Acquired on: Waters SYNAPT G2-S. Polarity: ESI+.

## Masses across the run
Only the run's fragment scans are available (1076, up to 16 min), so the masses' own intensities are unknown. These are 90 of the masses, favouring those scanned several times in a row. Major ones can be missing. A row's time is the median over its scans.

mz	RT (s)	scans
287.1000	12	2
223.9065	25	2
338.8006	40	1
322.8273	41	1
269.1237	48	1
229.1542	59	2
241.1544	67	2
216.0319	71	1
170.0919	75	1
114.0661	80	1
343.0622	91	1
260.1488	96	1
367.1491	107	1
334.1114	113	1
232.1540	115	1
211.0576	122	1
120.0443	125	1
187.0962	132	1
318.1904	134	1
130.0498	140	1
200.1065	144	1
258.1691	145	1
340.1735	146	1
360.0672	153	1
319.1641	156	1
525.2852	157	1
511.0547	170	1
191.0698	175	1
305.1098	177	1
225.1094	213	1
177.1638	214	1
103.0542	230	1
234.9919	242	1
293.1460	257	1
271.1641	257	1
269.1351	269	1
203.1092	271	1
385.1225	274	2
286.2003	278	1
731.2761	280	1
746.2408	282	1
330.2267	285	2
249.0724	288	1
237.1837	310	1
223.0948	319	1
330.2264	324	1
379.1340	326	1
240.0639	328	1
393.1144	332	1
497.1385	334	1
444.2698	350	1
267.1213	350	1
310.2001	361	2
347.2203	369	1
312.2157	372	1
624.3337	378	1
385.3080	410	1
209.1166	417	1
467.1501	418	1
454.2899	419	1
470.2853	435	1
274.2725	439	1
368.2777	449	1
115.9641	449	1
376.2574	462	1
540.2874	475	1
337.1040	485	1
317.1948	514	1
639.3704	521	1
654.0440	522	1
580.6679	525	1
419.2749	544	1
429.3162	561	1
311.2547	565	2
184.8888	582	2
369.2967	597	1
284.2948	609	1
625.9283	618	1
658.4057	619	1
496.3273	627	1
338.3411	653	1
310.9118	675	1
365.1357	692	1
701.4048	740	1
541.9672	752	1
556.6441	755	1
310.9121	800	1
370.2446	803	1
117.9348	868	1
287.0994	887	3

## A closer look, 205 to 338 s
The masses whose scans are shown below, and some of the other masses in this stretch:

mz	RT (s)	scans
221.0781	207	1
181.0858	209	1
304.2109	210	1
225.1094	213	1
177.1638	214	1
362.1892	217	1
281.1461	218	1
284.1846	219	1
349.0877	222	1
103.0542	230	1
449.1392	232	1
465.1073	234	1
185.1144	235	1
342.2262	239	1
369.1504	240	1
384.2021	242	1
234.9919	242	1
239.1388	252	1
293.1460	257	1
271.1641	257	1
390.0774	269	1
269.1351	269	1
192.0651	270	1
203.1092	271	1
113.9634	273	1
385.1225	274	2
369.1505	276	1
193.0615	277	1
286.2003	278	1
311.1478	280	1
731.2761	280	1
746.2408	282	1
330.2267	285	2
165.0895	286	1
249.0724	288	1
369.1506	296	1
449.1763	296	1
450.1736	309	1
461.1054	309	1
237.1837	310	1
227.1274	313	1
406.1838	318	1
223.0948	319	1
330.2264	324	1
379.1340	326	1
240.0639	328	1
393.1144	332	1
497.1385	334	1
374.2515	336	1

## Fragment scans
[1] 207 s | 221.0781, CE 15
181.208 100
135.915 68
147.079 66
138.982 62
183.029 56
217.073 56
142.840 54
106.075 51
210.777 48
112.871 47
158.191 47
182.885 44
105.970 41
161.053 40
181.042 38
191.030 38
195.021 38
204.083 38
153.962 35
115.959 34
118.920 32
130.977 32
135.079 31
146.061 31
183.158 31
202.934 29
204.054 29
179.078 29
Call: Best ion formula, uncertain: C10H14NaO4+. This ion alone may not settle the call. Much of the strong signal is not assigned to this ion.

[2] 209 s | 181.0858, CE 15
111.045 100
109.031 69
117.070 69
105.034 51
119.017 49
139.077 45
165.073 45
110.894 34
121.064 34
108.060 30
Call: Likely formula C10H12O3 ([M+H]+, ion C10H13O3+). Much of the strong signal is not assigned to this ion.

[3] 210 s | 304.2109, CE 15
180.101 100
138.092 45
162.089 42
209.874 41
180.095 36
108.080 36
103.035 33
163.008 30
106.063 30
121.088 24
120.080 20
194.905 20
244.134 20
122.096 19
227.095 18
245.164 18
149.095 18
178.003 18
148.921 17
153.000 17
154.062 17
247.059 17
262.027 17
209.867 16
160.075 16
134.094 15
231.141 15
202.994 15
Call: Candidate ion formulas, none certain: C15H30NO5+ 0.36.

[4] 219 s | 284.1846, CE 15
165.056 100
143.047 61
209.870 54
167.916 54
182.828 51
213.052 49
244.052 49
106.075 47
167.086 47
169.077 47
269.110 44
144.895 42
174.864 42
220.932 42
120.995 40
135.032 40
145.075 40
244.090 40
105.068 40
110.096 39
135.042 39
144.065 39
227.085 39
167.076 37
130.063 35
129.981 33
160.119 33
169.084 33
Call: Best ion formula, uncertain: C15H26NO4+. A better scan would help confirm this. Much of the strong signal is not assigned to this ion.

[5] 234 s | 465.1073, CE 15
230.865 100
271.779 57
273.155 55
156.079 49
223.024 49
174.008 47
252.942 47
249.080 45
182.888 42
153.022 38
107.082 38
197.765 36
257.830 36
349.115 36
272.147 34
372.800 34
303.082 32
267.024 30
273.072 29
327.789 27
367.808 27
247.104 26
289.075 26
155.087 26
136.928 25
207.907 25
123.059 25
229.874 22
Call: Precursor loses C6H8O6 to 289.075. Low-mass fragments fit 155.087 C12H11+.

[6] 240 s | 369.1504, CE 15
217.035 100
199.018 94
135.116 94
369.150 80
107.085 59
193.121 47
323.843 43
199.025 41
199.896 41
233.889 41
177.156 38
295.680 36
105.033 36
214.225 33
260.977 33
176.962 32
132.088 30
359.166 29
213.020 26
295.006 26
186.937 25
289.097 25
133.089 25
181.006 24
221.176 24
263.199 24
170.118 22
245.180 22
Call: Best ion formula, uncertain: C16H26NaO8+. A better scan would help confirm this. Much of the strong signal is not assigned to this ion.

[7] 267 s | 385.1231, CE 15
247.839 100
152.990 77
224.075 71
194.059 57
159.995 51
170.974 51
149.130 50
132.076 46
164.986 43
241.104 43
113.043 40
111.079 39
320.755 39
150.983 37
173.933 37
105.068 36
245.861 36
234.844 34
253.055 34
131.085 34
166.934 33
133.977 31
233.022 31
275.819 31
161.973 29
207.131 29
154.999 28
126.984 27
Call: Best ion formula, uncertain: C19H22NaO7+. This ion alone may not settle the call. Much of the strong signal is not assigned to this ion.

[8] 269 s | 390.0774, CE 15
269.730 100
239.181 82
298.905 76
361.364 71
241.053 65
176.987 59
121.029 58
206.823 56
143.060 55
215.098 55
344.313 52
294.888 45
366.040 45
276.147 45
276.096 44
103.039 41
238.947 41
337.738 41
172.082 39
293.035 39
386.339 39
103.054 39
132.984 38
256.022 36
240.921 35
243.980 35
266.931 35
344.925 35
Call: Low-mass fragments fit 103.054 C8H7+, 103.039 C4H7O3+.

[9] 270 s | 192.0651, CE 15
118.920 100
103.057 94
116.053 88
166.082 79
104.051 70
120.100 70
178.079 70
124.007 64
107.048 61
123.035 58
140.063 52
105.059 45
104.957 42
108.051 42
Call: Composition C10H10NO3+; not identified further. A better scan would help confirm this. Much of the strong signal is not assigned to this ion.

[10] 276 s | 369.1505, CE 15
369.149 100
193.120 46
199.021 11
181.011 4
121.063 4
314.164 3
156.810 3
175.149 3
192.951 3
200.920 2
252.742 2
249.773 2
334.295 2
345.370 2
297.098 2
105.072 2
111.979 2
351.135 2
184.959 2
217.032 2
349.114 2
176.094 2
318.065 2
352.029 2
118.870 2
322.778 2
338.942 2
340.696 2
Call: Best ion formula, uncertain: C16H26NaO8+. (p = 0.60).
Peaks: 121.063: C6H10NaO+; 175.149: C13H19+ loss of C3H7NaO8; 181.011: C6H6NaO5+ loss of C10H20O3; 193.120: C10H18NaO2+ loss of C6H8O6; 199.021: C6H8NaO6+ loss of C10H18O2; 217.032: C6H10NaO7+ loss of C10H16O; 369.149: precursor

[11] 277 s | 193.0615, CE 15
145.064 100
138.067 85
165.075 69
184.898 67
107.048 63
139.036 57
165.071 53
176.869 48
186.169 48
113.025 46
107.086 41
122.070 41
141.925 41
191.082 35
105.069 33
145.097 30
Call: Reads as multiply charged ion. This ion alone may not settle the call. (p = 0.90)

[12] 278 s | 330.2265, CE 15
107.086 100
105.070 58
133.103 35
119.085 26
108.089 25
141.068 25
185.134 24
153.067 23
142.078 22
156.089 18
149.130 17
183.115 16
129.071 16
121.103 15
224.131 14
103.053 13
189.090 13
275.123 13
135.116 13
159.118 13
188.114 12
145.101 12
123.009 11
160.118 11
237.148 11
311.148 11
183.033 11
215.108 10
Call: Best ion formula, uncertain: C17H32NO5+. (p = 0.58).
Possible structures for C17H28O5 [M+NH4]+ (probability): 0.12 CC(=O)OC1C(C(C)(C)O)CCC2(C)OC2CCC2(C)OC12; 0.04 CC(=O)OC1C(C(C)C)CC(O)C2(C)OC2CCC2(C)OC12; 0.84 none of these
Peaks: 105.070: C8H9+; 107.086: C8H11+; 119.085: C9H11+; 121.103: C9H13+; 129.071: C10H9+; 135.116: C10H15+ loss of C7H17NO5; 145.101: C11H13+; 185.134: C14H17+; 237.148: C14H21O3+

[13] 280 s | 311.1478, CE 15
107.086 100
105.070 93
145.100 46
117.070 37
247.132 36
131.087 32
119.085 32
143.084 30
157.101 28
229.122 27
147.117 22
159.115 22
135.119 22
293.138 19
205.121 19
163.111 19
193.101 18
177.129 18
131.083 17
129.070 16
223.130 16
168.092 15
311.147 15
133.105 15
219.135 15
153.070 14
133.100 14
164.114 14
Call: Likely formula C16H22O6 ([M+H]+, ion C16H23O6+). (p = 0.86).
Peaks: 105.070: C8H9+; 107.086: C8H11+; 117.070: C9H9+ loss of C7H14O6; 119.085: C9H11+ loss of C7H12O6; 129.070: C10H9+ loss of C6H14O6; 131.087: C10H11+ loss of C6H12O6; 143.084: C11H11+ loss of C5H12O6; 145.100: C11H13+ loss of C5H10O6; 147.117: C11H15+ loss of C5H8O6; 153.070: C12H9+; 157.101: C12H13+ loss of C4H10O6; 163.111: C11H15O+ loss of C5H8O5; 193.101: C15H13+; 205.121: C13H17O2+ loss of C3H6O4; 229.122: C15H17O2+; 247.132: C15H19O3+ loss of CH2O2 + H2O; 293.138: C16H21O5+ loss of H2O; 311.147: precursor

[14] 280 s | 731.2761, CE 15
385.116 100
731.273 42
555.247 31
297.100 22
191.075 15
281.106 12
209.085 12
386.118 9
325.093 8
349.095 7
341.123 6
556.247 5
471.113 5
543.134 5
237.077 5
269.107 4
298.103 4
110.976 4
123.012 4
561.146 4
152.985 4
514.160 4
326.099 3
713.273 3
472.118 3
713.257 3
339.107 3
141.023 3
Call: Precursor loses C6H8O6 to 555.247. Candidate ion formulas, none certain: C39H44N2O10P+ 0.08.

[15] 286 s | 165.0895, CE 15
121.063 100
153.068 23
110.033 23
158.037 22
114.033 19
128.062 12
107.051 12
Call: Composition C10H13O2+; not identified further. A better scan would help confirm this.

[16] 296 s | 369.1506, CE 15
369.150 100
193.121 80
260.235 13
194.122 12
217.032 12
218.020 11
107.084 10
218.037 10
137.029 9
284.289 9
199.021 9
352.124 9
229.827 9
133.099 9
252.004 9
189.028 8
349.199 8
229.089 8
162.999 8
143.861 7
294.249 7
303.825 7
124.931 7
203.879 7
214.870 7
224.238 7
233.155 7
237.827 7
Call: Best ion formula, uncertain: C16H26NaO8+. A better scan would help confirm this. (p = 0.80).
Peaks: 162.999: C6H4NaO4+; 193.121: C10H18NaO2+ loss of C6H8O6; 199.021: C6H8NaO6+ loss of C10H18O2; 217.032: C6H10NaO7+ loss of C10H16O; 233.155: C15H21O2+; 369.150: precursor

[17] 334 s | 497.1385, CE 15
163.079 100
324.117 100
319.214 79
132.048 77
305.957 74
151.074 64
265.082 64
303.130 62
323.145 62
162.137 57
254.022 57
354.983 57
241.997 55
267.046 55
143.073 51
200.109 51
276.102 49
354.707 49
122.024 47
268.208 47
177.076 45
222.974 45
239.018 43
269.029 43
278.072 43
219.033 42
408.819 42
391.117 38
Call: Best ion formula, uncertain: C24H26NaO10+. A better scan would help confirm this.

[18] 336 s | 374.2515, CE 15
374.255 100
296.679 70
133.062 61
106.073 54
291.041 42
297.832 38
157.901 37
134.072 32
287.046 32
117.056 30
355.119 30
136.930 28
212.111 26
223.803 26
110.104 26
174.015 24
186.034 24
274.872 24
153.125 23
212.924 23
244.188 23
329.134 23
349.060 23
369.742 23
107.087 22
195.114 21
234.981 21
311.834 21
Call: Best ion formula, uncertain: C19H36NO6+. A better scan would help confirm this. Much of the strong signal is not assigned to this ion.

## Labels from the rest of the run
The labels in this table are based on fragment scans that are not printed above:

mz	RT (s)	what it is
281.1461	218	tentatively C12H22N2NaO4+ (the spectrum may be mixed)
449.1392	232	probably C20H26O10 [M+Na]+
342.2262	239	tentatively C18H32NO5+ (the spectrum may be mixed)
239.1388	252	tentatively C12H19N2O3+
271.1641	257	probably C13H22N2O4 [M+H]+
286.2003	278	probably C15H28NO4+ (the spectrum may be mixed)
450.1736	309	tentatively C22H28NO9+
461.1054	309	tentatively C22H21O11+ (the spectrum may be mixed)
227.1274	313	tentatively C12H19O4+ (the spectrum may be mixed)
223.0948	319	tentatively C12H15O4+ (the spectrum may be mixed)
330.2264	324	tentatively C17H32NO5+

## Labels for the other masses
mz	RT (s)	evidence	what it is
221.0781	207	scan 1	tentatively C10H14NaO4+ (the spectrum may be mixed)
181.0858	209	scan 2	probably C10H12O3 [M+H]+ (the spectrum may be mixed)
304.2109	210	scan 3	unknown
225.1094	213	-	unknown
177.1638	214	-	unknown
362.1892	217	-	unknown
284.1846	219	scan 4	tentatively C15H26NO4+ (the spectrum may be mixed)
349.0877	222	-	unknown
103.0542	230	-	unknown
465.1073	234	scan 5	unknown
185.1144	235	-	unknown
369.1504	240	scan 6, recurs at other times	tentatively C16H26NaO8+ (the spectrum may be mixed) (perhaps background, or a peak's tail)
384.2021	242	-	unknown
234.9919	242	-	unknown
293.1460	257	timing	probably [M+Na]+ of the molecule that gives 271.1641 (C13H22N2O4)
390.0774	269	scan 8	unknown
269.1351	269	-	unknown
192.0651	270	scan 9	probably C10H10NO3+ (the spectrum may be mixed)
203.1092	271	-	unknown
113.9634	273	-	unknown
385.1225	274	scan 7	tentatively C19H22NaO7+ (the spectrum may be mixed)
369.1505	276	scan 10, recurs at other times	tentatively C16H26NaO8+ (perhaps background, or a peak's tail)
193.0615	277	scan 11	probably a multiply charged ion
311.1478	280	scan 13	probably C16H22O6 [M+H]+
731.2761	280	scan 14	unknown
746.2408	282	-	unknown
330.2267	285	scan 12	tentatively C17H32NO5+
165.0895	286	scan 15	probably C10H13O2+
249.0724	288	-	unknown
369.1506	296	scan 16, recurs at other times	tentatively C16H26NaO8+ (perhaps background, or a peak's tail)
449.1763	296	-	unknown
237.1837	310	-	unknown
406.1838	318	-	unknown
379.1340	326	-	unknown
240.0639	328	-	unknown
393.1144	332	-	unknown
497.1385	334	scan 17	tentatively C24H26NaO10+
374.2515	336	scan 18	tentatively C19H36NO6+ (the spectrum may be mixed)

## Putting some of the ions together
- At 257 s, 2 masses probably come from one molecule, C13H22N2O4: 271.1641 [M+H]+ and 293.1460 [M+Na]+.